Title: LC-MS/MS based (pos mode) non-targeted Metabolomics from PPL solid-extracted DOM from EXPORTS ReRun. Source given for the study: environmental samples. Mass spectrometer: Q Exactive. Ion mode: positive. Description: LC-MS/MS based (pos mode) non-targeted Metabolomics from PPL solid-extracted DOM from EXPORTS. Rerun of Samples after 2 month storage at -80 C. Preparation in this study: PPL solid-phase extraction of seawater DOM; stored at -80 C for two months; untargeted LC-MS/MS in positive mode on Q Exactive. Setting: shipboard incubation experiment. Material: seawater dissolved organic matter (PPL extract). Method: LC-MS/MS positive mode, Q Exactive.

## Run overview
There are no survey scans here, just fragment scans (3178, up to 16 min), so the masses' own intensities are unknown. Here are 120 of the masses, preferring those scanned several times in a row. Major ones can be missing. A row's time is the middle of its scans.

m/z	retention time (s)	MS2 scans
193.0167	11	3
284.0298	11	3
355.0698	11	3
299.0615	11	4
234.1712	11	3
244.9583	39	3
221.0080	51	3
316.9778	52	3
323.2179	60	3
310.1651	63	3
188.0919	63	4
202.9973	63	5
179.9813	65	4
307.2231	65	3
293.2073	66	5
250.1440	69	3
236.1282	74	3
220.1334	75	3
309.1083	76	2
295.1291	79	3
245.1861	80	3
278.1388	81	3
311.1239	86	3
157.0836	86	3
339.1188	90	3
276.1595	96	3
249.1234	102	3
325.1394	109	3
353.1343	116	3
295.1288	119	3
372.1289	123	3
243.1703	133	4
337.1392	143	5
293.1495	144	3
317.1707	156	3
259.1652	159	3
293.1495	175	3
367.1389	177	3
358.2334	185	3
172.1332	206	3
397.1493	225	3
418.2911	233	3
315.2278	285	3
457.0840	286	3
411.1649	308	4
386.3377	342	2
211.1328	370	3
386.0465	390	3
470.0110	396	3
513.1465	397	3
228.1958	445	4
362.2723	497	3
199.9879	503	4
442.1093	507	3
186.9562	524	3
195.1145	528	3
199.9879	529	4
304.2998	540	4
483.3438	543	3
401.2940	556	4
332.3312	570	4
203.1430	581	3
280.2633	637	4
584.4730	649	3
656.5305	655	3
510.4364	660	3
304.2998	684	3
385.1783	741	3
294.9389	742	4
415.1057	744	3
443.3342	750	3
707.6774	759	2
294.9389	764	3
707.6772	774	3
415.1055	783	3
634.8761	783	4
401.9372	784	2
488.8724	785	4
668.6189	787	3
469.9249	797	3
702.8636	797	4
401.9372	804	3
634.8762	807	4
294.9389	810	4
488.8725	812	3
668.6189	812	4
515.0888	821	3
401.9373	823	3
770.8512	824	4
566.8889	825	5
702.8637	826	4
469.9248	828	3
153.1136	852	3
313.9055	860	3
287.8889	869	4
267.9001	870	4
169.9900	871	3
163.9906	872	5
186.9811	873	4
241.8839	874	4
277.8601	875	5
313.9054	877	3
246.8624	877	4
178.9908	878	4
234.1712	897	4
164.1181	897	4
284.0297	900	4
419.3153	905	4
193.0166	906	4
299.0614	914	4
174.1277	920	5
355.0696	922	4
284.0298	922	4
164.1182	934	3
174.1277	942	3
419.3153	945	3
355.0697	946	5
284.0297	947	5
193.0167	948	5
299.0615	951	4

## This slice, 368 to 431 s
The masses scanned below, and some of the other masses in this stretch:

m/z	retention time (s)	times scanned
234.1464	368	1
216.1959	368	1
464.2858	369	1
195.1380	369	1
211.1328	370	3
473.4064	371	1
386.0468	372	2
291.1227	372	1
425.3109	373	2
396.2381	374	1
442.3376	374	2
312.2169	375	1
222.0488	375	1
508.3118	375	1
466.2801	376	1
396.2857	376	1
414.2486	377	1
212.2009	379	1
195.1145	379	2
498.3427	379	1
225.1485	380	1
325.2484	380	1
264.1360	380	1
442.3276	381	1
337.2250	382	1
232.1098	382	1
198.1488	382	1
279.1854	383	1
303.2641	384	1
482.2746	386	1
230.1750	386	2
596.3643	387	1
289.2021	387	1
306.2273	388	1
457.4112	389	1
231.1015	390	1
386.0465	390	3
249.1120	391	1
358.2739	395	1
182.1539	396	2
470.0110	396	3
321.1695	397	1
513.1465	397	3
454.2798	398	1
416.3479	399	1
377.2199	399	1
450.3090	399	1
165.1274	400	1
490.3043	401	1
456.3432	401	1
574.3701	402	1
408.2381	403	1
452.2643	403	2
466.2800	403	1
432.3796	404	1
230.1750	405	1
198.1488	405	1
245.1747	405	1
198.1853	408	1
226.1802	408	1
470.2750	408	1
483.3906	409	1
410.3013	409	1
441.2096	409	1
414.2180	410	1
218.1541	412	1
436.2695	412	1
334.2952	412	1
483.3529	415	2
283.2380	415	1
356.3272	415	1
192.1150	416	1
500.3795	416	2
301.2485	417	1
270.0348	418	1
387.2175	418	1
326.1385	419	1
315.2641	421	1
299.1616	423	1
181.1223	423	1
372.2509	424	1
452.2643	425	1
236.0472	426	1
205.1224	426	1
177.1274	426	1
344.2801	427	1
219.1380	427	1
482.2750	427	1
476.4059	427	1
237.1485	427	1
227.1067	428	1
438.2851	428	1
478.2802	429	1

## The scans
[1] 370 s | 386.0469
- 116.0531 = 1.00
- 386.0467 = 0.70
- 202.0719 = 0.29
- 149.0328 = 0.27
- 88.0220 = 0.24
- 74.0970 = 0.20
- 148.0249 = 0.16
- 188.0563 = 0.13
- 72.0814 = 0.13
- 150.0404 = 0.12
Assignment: Fragments with one fitting formula: 74.0970 C4H12N+, 72.0814 C4H10N+. Tentative formulas, best first: C14H16N3O6S2+, score 0.14. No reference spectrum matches.

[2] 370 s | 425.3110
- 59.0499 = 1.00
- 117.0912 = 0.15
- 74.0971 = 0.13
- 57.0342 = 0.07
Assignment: PPG (7), CC(O)COC(C)COC(C)COC(C)COC(C)COC(C)COC(C)CO; C21H44O8, [M+H]+. No standard was run. Likely class: Organooxygen compounds.
Peak assignments: m/z 57.0342 C3H5O+ | m/z 59.0499 C3H7O+ | m/z 117.0912 C6H13O2+
Structure candidates for C21H44O8 [M+H]+, most likely first: PPG (7), CC(O)COC(C)COC(C)COC(C)COC(C)COC(C)COC(C)CO, p=96% | something else, p=4%

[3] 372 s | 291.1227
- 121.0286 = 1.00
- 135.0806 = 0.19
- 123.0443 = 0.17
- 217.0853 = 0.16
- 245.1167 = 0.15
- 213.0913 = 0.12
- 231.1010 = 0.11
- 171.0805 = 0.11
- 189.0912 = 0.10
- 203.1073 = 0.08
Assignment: Ion C16H19O5+, likely [M+H]+ of C16H18O5; structure open.
Peak assignments: m/z 121.0286 C7H5O2+ | m/z 123.0443 C7H7O2+ | m/z 135.0806 C9H11O+ | m/z 171.0805 C12H11O+ | m/z 189.0912 C12H13O2+ | m/z 203.1073 C13H15O2+ loss of C3H4O3 | m/z 213.0913 C14H13O2+ loss of C2H6O3

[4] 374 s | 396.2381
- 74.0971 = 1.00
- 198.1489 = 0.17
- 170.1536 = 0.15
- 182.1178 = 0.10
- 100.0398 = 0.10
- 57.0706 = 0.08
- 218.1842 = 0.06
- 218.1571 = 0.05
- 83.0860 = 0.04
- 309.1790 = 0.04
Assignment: The ion is C21H34NO6+. This ion alone may not settle the call.
Peak assignments: m/z 57.0706 C4H9+ | m/z 74.0971 C4H12N+ | m/z 83.0860 C6H11+ | m/z 100.0398 C4H6NO2+ | m/z 170.1536 C10H20NO+ | m/z 182.1178 C10H16NO2+ | m/z 198.1489 C11H20NO2+

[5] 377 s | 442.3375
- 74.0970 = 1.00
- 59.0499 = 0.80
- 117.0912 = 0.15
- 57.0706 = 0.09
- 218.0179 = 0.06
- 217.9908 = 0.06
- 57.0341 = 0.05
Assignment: Appears at about the same time as scan 2, and the two masses fit one molecule, C21H44O8, as [M+H]+ there and [M+NH4]+ here. So this ion is probably C21H48NO8+.
Peak assignments: m/z 57.0341 C3H5O+ | m/z 57.0706 C4H9+ | m/z 59.0499 C3H7O+ | m/z 117.0912 C6H13O2+

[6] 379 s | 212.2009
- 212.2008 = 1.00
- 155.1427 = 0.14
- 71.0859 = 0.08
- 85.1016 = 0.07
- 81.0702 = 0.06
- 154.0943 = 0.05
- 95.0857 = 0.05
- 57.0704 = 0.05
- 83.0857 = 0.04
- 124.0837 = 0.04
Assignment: The ion is C13H26NO+.
Peak assignments: m/z 57.0704 C4H9+ | m/z 71.0859 C5H11+ | m/z 81.0702 C6H9+ | m/z 83.0857 C6H11+ | m/z 85.1016 C6H13+ | m/z 95.0857 C7H11+ | m/z 155.1427 C10H19O+ loss of C3H7N | m/z 212.2008 C13H26NO+ (precursor)

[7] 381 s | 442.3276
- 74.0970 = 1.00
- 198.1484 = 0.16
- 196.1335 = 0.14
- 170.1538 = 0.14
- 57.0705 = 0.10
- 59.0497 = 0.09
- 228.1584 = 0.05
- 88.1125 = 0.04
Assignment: Best ion formula, uncertain: C23H44N3O5+. The call may need more than this one scan.
Peak assignments: m/z 57.0705 C4H9+ | m/z 59.0497 C3H7O+ | m/z 74.0970 C4H12N+ | m/z 88.1125 C5H14N+ | m/z 170.1538 C10H20NO+ | m/z 196.1335 C11H18NO2+ | m/z 198.1484 C11H20NO2+

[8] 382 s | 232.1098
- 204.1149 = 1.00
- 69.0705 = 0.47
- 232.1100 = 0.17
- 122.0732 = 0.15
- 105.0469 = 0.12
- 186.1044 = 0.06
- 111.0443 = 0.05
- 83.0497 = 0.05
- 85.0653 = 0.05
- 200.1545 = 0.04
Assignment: The ion is C11H19ClNO2+.
Peak assignments: m/z 69.0705 C5H9+ | m/z 83.0497 C5H7O+ | m/z 85.0653 C5H9O+ | m/z 105.0469 C5H10Cl+ | m/z 111.0443 C6H7O2+ | m/z 122.0732 C5H13ClN+ | m/z 186.1044 C10H17ClN+ loss of CH2O2 | m/z 204.1149 C10H19ClNO+ loss of CO | m/z 232.1100 C11H19ClNO2+ (precursor)

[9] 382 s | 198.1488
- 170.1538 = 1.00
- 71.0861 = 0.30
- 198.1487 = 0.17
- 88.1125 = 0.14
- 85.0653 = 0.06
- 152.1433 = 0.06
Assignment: The ion is C11H20NO2+. Possibly formed in the source.
Peak assignments: m/z 71.0861 C5H11+ | m/z 85.0653 C5H9O+ | m/z 88.1125 C5H14N+ | m/z 152.1433 C10H18N+ loss of CH2O2 | m/z 170.1538 C10H20NO+ loss of CO | m/z 198.1487 C11H20NO2+ (precursor)

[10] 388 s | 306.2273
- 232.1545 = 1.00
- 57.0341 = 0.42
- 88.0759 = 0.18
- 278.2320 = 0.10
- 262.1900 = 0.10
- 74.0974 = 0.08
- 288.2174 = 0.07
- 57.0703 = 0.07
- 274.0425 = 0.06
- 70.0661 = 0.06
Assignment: Ion C15H32NO5+, likely [M+H]+ of C15H31NO5; structure open.
Peak assignments: m/z 57.0341 C3H5O+ | m/z 57.0703 C4H9+ | m/z 70.0661 C4H8N+ | m/z 74.0974 C4H12N+ | m/z 88.0759 C4H10NO+ | m/z 232.1545 C11H22NO4+ loss of C4H10O | m/z 288.2174 C15H30NO4+ loss of H2O
Structure candidates for C15H31NO5 [M+H]+, most likely first: CCCCOCC(O)CN(C=O)CC(O)COCCCC (in silico), p=14% | something else, p=86%

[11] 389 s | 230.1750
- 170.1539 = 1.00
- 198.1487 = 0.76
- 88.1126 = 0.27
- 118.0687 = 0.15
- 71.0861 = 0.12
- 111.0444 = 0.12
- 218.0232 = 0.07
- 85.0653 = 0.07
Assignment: Ion C12H24NO3+, likely [M+H]+ of C12H23NO3; structure open. Likely class: Fatty Acyls.
Peak assignments: m/z 71.0861 C5H11+ | m/z 85.0653 C5H9O+ | m/z 88.1126 C5H14N+ | m/z 111.0444 C6H7O2+ | m/z 170.1539 C10H20NO+ loss of C2H4O2 | m/z 198.1487 C11H20NO2+ loss of CH4O

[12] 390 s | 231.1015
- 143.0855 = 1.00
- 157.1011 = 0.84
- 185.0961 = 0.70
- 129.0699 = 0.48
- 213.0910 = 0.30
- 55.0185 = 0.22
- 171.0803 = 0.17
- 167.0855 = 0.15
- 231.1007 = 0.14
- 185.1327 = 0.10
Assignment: The ion is C14H15O3+.
Peak assignments: m/z 55.0185 C3H3O+ | m/z 129.0699 C10H9+ | m/z 143.0855 C11H11+ loss of C3H4O3 | m/z 157.1011 C12H13+ loss of C2H2O3 | m/z 167.0855 C13H11+ loss of CH2O2 + H2O | m/z 171.0803 C12H11O+ loss of C2H4O2 | m/z 185.0961 C13H13O+ loss of CH2O2 | m/z 213.0910 C14H13O2+ loss of H2O | m/z 231.1007 C14H15O3+ (precursor)

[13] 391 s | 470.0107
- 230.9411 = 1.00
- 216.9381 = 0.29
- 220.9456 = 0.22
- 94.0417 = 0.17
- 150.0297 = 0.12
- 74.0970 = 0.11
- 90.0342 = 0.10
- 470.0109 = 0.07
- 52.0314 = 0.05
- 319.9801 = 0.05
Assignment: C19H13IN5O2, seen as [M]+. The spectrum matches Iodonitrotetrazolium, O=[N+]([O-])c1ccc(-[n+]2nc(-c3ccccc3)nn2-c2ccc(I)cc2)cc1 (MSI level 2). Belongs to Organoheterocyclic compounds / Azoles.

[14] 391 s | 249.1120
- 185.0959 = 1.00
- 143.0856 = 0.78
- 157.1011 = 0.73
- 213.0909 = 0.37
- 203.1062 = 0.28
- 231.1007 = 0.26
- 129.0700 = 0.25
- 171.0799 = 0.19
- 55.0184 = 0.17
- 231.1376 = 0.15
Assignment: Ion C14H17O4+, likely [M+H]+ of C14H16O4; structure open.
Peak assignments: m/z 55.0184 C3H3O+ | m/z 129.0700 C10H9+ | m/z 143.0856 C11H11+ | m/z 157.1011 C12H13+ loss of C2H4O4 | m/z 185.0959 C13H13O+ loss of CH2O2 + H2O | m/z 203.1062 C13H15O2+ loss of CH2O2 | m/z 213.0909 C14H13O2+ loss of 2 H2O

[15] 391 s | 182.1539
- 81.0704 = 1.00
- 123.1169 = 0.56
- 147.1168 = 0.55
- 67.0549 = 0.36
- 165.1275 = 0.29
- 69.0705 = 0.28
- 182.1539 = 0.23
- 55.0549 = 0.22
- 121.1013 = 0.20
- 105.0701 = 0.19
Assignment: The ion is C11H20NO+.
Peak assignments: m/z 55.0549 C4H7+ | m/z 67.0549 C5H7+ | m/z 69.0705 C5H9+ | m/z 81.0704 C6H9+ | m/z 105.0701 C8H9+ | m/z 121.1013 C9H13+ loss of C2H7NO | m/z 123.1169 C9H15+ loss of C2H5NO | m/z 147.1168 C11H15+ loss of H2O + NH3 | m/z 165.1275 C11H17O+ loss of NH3 | m/z 182.1539 C11H20NO+ (precursor)

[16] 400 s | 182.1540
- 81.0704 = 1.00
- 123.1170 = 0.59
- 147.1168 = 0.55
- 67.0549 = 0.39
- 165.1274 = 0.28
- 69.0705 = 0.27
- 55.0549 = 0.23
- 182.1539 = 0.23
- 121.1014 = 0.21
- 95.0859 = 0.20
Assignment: The ion is C11H20NO+.
Peak assignments: m/z 55.0549 C4H7+ | m/z 67.0549 C5H7+ | m/z 69.0705 C5H9+ | m/z 81.0704 C6H9+ | m/z 95.0859 C7H11+ loss of C4H9NO | m/z 121.1014 C9H13+ loss of C2H7NO | m/z 123.1170 C9H15+ loss of C2H5NO | m/z 147.1168 C11H15+ loss of H2O + NH3 | m/z 165.1274 C11H17O+ loss of NH3 | m/z 182.1539 C11H20NO+ (precursor)

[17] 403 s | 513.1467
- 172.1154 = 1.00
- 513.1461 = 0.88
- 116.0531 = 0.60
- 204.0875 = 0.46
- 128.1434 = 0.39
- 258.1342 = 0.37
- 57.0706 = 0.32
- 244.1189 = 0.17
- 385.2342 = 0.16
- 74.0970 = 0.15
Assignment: Fragments with one fitting formula: 128.1434 C8H18N+, 74.0970 C4H12N+. Formula: undetermined. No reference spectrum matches.

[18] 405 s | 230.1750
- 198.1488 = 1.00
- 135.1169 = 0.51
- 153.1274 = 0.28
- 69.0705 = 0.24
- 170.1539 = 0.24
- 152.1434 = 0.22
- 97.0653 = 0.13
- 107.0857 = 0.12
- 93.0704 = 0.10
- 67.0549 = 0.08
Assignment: Ion C12H24NO3+, likely [M+H]+ of C12H23NO3; structure open.
Peak assignments: m/z 67.0549 C5H7+ | m/z 69.0705 C5H9+ | m/z 93.0704 C7H9+ | m/z 97.0653 C6H9O+ | m/z 107.0857 C8H11+ | m/z 135.1169 C10H15+ | m/z 152.1434 C10H18N+ loss of C2H6O3 | m/z 153.1274 C10H17O+ loss of C2H7NO2 | m/z 170.1539 C10H20NO+ loss of C2H4O2 | m/z 198.1488 C11H20NO2+ loss of CH4O

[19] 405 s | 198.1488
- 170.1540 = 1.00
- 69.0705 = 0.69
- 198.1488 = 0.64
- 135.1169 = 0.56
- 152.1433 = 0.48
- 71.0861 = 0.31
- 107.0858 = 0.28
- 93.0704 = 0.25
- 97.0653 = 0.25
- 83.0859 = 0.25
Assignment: The ion is C11H20NO2+.
Peak assignments: m/z 69.0705 C5H9+ | m/z 71.0861 C5H11+ | m/z 83.0859 C6H11+ | m/z 93.0704 C7H9+ | m/z 97.0653 C6H9O+ | m/z 107.0858 C8H11+ loss of C3H9NO2 | m/z 135.1169 C10H15+ loss of CH5NO2 | m/z 152.1433 C10H18N+ loss of CH2O2 | m/z 170.1540 C10H20NO+ loss of CO | m/z 198.1488 C11H20NO2+ (precursor)

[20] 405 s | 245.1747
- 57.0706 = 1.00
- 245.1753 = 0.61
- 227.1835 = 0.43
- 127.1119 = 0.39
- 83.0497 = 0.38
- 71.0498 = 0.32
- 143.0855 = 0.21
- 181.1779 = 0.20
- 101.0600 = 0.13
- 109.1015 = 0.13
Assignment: The ion is C13H25O4+.
Peak assignments: m/z 57.0706 C4H9+ | m/z 71.0498 C4H7O+ | m/z 83.0497 C5H7O+ | m/z 101.0600 C5H9O2+ | m/z 109.1015 C8H13+ | m/z 127.1119 C8H15O+ | m/z 143.0855 C11H11+ | m/z 245.1753 C13H25O4+ (precursor)

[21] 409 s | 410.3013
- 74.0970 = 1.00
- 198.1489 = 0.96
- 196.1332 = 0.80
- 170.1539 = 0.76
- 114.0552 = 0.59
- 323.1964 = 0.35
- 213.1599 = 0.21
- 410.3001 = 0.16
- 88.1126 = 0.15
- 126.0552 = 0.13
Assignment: Best ion formula, uncertain: C22H40N3O4+.
Peak assignments: m/z 74.0970 C4H12N+ | m/z 88.1126 C5H14N+ | m/z 114.0552 C5H8NO2+ | m/z 126.0552 C6H8NO2+ | m/z 170.1539 C10H20NO+ | m/z 196.1332 C11H18NO2+ | m/z 198.1489 C11H20NO2+ | m/z 213.1599 C11H21N2O2+ | m/z 323.1964 C17H27N2O4+ loss of C5H13N | m/z 410.3001 C22H40N3O4+ (precursor)

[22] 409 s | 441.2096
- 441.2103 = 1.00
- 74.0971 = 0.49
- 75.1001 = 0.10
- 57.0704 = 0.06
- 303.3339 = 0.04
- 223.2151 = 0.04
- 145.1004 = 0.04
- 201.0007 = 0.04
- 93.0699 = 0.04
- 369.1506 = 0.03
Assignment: Fragments with one fitting formula: 93.0699 C7H9+, 74.0971 C4H12N+, 57.0704 C4H9+. Formula: undetermined. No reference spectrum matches.

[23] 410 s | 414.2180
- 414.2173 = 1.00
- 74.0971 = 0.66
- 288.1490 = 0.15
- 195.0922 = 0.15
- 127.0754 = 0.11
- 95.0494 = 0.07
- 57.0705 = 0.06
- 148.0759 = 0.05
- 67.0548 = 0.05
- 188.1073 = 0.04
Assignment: Fragments with one fitting formula: 127.0754 C7H11O2+, 95.0494 C6H7O+, 74.0971 C4H12N+, 67.0548 C5H7+. Tentative formulas, best first: C26H28N3O2+, score 0.28. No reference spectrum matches.

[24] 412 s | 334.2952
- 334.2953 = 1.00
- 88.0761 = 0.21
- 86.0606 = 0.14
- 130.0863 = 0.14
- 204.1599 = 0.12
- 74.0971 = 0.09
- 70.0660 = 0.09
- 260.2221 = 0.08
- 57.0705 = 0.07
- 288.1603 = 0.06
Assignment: Ion C18H40NO4+, likely [M+H]+ of C18H39NO4; structure open.
Peak assignments: m/z 57.0705 C4H9+ | m/z 70.0660 C4H8N+ | m/z 74.0971 C4H12N+ | m/z 86.0606 C4H8NO+ | m/z 88.0761 C4H10NO+ | m/z 130.0863 C6H12NO2+ | m/z 204.1599 C10H22NO3+ | m/z 260.2221 C14H30NO3+ loss of C4H10O | m/z 334.2953 C18H40NO4+ (precursor)

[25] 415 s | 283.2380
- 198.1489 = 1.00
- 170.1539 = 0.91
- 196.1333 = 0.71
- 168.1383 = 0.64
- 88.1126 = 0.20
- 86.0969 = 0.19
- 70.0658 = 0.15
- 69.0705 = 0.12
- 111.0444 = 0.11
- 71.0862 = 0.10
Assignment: The ion is C16H31N2O2+.
Peak assignments: m/z 69.0705 C5H9+ | m/z 70.0658 C4H8N+ | m/z 71.0862 C5H11+ | m/z 86.0969 C5H12N+ | m/z 88.1126 C5H14N+ | m/z 111.0444 C6H7O2+ | m/z 168.1383 C10H18NO+ | m/z 170.1539 C10H20NO+ | m/z 196.1333 C11H18NO2+ loss of C5H13N | m/z 198.1489 C11H20NO2+ loss of C5H11N

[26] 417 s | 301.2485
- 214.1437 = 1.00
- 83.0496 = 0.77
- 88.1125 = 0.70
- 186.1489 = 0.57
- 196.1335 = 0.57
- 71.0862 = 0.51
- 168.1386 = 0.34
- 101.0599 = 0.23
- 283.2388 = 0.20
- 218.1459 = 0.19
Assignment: Ion C16H33N2O3+, likely [M+H]+ of C16H32N2O3; structure open.
Peak assignments: m/z 71.0862 C5H11+ | m/z 83.0496 C5H7O+ | m/z 88.1125 C5H14N+ | m/z 101.0599 C5H9O2+ | m/z 168.1386 C10H18NO+ | m/z 186.1489 C10H20NO2+ | m/z 214.1437 C11H20NO3+ loss of C5H13N | m/z 283.2388 C16H31N2O2+ loss of H2O

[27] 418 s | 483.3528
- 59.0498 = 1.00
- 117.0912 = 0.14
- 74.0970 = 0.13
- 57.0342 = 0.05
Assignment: PPG (8), C24H50O9, [M+H]+, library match (level 2). SMILES CC(O)COC(C)COC(C)COC(C)COC(C)COC(C)COC(C)COC(C)CO.
Peak assignments: m/z 57.0342 C3H5O+ | m/z 59.0498 C3H7O+ | m/z 117.0912 C6H13O2+

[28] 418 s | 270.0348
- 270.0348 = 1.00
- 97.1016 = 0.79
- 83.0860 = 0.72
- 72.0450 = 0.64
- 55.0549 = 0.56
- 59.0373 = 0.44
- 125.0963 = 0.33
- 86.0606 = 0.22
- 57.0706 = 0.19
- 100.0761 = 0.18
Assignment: Tentative formulas, best first: C12H13ClNO2S+, score 0.89. If right, neutral C12H12ClNO2S, [M+H]+. Under C12H13ClNO2S+: fragments: 100.0761 C5H10NO+, 86.0606 C4H8NO+, 83.0860 C6H11+, 72.0450 C3H6NO+, 57.0706 C4H9+, 55.0549 C4H7+. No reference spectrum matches.

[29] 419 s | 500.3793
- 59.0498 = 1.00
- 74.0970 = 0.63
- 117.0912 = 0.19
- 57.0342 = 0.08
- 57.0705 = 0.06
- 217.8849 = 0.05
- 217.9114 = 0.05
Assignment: Appears at about the same time as scan 27, and together they fit one molecule, C24H50O9, as [M+H]+ there and [M+NH4]+ here. So this ion is probably C24H54NO9+.
Peak assignments: m/z 57.0342 C3H5O+ | m/z 57.0705 C4H9+ | m/z 59.0498 C3H7O+ | m/z 117.0912 C6H13O2+

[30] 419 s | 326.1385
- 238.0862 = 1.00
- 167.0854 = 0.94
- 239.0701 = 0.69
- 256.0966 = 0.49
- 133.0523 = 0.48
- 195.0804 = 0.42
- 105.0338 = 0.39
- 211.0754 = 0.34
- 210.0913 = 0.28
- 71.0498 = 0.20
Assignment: Ion C19H20NO4+, likely [M+H]+ of C19H19NO4; structure open.
Peak assignments: m/z 71.0498 C4H7O+ | m/z 105.0338 C7H5O+ | m/z 133.0523 C8H7NO+• | m/z 167.0854 C13H11+ | m/z 195.0804 C14H11O+ | m/z 210.0913 C14H12NO+ | m/z 211.0754 C14H11O2+ | m/z 238.0862 C15H12NO2+ loss of C4H8O2 | m/z 239.0701 C15H11O3+ loss of C4H9NO | m/z 256.0966 C15H14NO3+ loss of C4H6O

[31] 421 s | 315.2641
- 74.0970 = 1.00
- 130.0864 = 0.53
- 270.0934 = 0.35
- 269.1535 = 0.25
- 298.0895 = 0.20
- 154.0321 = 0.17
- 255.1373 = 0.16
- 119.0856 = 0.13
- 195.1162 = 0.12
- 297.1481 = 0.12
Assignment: Best ion formula, uncertain: C17H35N2O3+. The call may need more than this one scan.
Peak assignments: m/z 74.0970 C4H12N+ | m/z 119.0856 C9H11+ | m/z 130.0864 C6H12NO2+
Structure candidates for C17H34N2O3 [M+H]+, most likely first: 2-[3-(decanoylamino)propyl-dimethylazaniumyl]acetate, CCCCCCCCCC(=O)NCCC[N+](C)(C)CC(=O)[O-], p=28% | something else, p=72%

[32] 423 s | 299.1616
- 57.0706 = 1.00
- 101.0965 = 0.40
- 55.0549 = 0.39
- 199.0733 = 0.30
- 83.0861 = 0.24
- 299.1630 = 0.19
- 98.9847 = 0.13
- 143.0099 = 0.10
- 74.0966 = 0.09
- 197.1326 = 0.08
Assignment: [M+H]+ of C12H27O6P: Bis(2-butoxyethyl) hydrogen phosphate, CCCCOCCOP(=O)(O)OCCOCCCC, or an isomer much like it. Likely class: Organic phosphoric acids and derivatives.
Peak assignments: m/z 55.0549 C4H7+ | m/z 57.0706 C4H9+ | m/z 83.0861 C6H11+ | m/z 98.9847 H4O4P+ | m/z 101.0965 C6H13O+ | m/z 143.0099 C2H8O5P+ | m/z 199.0733 C6H16O5P+ | m/z 299.1630 C12H28O6P+ (precursor)
Structure candidates for C12H27O6P [M+H]+, most likely first: Bis(2-butoxyethyl) hydrogen phosphate, CCCCOCCOP(=O)(O)OCCOCCCC, p=46% | something else, p=54%

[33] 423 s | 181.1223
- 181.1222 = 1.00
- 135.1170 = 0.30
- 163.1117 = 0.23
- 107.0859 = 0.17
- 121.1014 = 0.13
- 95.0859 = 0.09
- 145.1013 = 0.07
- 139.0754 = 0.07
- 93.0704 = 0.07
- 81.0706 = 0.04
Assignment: [M+H]+, C11H16O2, CC1(C)CCCC2(C)OC(=O)C=C12, Dihydroactinidiolide [level 2]. Belongs to Organoheterocyclic compounds / Benzofurans.
Peak assignments: m/z 81.0706 C6H9+ | m/z 93.0704 C7H9+ loss of C4H8O2 | m/z 95.0859 C7H11+ loss of C4H6O2 | m/z 107.0859 C8H11+ loss of C3H6O2 | m/z 121.1014 C9H13+ loss of C2H4O2 | m/z 135.1170 C10H15+ loss of CH2O2 | m/z 139.0754 C8H11O2+ loss of C3H6 | m/z 145.1013 C11H13+ loss of 2 H2O | m/z 163.1117 C11H15O+ loss of H2O | m/z 181.1222 C11H17O2+ (precursor)

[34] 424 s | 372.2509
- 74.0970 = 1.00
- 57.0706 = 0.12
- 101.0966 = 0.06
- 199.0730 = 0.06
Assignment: Fragments with one fitting formula: 101.0966 C6H13O+, 74.0970 C4H12N+. Formula: undetermined. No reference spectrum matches.

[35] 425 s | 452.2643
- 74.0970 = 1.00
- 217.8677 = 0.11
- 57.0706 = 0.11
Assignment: Fragments with one fitting formula: 74.0970 C4H12N+. Tentative formulas, best first: C24H38NO7+, score 0.48. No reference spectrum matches.

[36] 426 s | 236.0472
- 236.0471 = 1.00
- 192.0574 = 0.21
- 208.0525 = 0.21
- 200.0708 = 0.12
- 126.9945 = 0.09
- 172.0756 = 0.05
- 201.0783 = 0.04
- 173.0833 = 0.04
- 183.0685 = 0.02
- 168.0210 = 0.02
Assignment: Ion C12H11ClNO2+, likely [M+H]+ of C12H10ClNO2; structure open.
Peak assignments: m/z 126.9945 C6H4ClO+ | m/z 168.0210 C8H7ClNO+ loss of C4H4O | m/z 172.0756 C11H10NO+ loss of CHClO | m/z 173.0833 C11H11NO+• | m/z 183.0685 C12H9NO+• | m/z 192.0574 C11H11ClN+ loss of CO2 | m/z 200.0708 C12H10NO2+ loss of HCl | m/z 201.0783 C12H11NO2+• | m/z 208.0525 C11H11ClNO+ loss of CO | m/z 236.0471 C12H11ClNO2+ (precursor)

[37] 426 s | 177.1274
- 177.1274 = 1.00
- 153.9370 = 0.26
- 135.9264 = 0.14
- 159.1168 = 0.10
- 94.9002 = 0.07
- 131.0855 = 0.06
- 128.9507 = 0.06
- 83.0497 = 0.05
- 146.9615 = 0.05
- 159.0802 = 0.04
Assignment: Ion C12H17O+, likely [M+H]+ of C12H16O; structure open.

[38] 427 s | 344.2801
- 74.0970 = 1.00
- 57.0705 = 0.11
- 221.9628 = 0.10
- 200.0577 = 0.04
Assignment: Tentative formulas, best first: C19H38NO4+, score 0.72. Under C19H38NO4+: assigned product ions: 74.0970 C4H12N+, 57.0705 C4H9+. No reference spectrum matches.

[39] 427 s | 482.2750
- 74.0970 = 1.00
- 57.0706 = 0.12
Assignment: Fragments with one fitting formula: 74.0970 C4H12N+. Tentative formulas, best first: C25H40NO8+, score 0.37. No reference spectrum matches.

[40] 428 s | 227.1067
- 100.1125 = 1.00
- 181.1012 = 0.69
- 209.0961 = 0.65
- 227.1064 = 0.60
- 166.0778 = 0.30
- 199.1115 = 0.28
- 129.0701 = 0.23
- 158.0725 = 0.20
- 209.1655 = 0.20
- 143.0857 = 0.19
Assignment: The ion is C15H15O2+.
Peak assignments: m/z 129.0701 C10H9+ loss of C5H6O2 | m/z 143.0857 C11H11+ loss of C4H4O2 | m/z 158.0725 C11H10O+• | m/z 166.0778 C13H10+• | m/z 181.1012 C14H13+ loss of CH2O2 | m/z 199.1115 C14H15O+ loss of CO | m/z 209.0961 C15H13O+ loss of H2O | m/z 227.1064 C15H15O2+ (precursor)

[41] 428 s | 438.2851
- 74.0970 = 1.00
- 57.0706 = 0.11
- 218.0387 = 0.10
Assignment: Best ion formula, uncertain: C24H40NO6+. This scan alone may not settle the call.
Peak assignments: m/z 57.0706 C4H9+ | m/z 74.0970 C4H12N+

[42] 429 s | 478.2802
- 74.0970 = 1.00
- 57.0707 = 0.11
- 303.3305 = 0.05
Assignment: Fragments with one fitting formula: 74.0970 C4H12N+. Tentative formulas, best first: C26H40NO7+, score 0.30. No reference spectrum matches.

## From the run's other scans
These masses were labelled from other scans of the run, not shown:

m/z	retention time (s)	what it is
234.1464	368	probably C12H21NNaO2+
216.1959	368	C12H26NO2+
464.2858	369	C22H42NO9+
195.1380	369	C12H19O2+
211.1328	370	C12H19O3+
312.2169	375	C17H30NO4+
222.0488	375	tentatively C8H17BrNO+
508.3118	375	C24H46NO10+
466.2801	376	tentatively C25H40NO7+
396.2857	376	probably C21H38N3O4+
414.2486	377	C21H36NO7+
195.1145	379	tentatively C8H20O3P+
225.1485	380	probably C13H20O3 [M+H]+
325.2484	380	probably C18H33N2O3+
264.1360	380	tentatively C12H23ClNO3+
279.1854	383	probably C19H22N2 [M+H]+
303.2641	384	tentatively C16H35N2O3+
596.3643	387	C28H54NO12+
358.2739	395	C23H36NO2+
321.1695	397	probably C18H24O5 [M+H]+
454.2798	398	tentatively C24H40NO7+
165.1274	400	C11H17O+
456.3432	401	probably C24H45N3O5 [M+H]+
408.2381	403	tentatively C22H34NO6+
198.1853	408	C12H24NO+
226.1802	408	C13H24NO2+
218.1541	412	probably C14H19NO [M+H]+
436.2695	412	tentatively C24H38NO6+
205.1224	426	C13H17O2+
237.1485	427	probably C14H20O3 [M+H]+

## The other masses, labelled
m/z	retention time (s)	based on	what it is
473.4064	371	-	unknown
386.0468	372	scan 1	unknown
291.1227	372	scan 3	probably C16H18O5 [M+H]+
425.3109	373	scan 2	PPG (7), C21H44O8 [M+H]+, usually a lab contaminant
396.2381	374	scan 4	probably C21H34NO6+
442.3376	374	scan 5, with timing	probably [M+NH4]+ of the molecule that gives 425.3109 (PPG (7)), usually a lab contaminant
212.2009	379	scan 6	C13H26NO+
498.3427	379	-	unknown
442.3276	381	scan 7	tentatively C23H44N3O5+
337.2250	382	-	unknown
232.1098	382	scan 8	C11H19ClNO2+
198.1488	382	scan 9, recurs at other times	C11H20NO2+ (perhaps background, or a peak's tail)
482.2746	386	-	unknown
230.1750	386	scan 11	probably C12H23NO3 [M+H]+
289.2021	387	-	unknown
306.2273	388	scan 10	probably C15H31NO5 [M+H]+
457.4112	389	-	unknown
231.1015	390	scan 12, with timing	probably [M+H-H2O]+ of the molecule that gives 249.1120 (C14H16O4)
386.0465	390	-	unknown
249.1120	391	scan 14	probably C14H16O4 [M+H]+
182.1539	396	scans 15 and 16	C11H20NO+
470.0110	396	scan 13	putatively Iodonitrotetrazolium, C19H13IN5O2 [M]+
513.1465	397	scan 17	unknown
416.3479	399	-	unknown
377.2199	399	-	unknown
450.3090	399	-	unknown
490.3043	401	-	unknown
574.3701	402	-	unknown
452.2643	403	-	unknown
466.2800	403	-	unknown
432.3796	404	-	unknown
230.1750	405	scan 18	probably C12H23NO3 [M+H]+
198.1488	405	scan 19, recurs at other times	C11H20NO2+ (perhaps background, or a peak's tail)
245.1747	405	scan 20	C13H25O4+
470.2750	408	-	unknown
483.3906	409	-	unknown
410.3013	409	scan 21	tentatively C22H40N3O4+
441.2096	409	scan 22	unknown
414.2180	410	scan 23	unknown
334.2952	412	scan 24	probably C18H39NO4 [M+H]+
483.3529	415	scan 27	putatively PPG (8), C24H50O9 [M+H]+, usually a lab contaminant
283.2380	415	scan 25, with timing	probably [M+H-H2O]+ of the molecule that gives 301.2485 (C16H32N2O3)
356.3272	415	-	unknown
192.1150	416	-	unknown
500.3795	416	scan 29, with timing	probably [M+NH4]+ of the molecule that gives 483.3529 (putatively PPG (8)), usually a lab contaminant
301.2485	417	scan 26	probably C16H32N2O3 [M+H]+
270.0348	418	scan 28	unknown
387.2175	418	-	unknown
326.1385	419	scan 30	probably C19H19NO4 [M+H]+
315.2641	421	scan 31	tentatively C17H35N2O3+
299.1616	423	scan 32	Bis(2-butoxyethyl) hydrogen phosphate or an isomer, C12H27O6P [M+H]+, usually a lab contaminant
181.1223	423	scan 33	putatively Dihydroactinidiolide, C11H16O2 [M+H]+
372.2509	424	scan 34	unknown
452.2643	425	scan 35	unknown
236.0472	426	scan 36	probably C12H10ClNO2 [M+H]+
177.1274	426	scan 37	probably C12H16O [M+H]+
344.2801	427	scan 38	unknown
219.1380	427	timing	probably [M+H-H2O]+ of the molecule that gives 237.1485 (C14H20O3)
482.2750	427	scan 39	unknown
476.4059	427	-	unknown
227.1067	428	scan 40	C15H15O2+
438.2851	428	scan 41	tentatively C24H40NO6+
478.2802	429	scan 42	unknown

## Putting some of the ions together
- At 373 s, 2 masses probably come from one molecule, PPG (7) (C21H44O8), usually a lab contaminant: 425.3109 [M+H]+ and 442.3376 [M+NH4]+.
- At 391 s, 2 masses probably come from one molecule, C14H16O4: 249.1120 [M+H]+ and 231.1015 [M+H-H2O]+.
- At 415 s, 2 masses probably come from one molecule, putatively PPG (8) (C24H50O9), usually a lab contaminant: 483.3529 [M+H]+ and 500.3795 [M+NH4]+.
- At 417 s, 2 masses probably come from one molecule, C16H32N2O3: 301.2485 [M+H]+ and 283.2380 [M+H-H2O]+.
- At 427 s, 2 masses probably come from one molecule, C14H20O3: 237.1485 [M+H]+ and 219.1380 [M+H-H2O]+.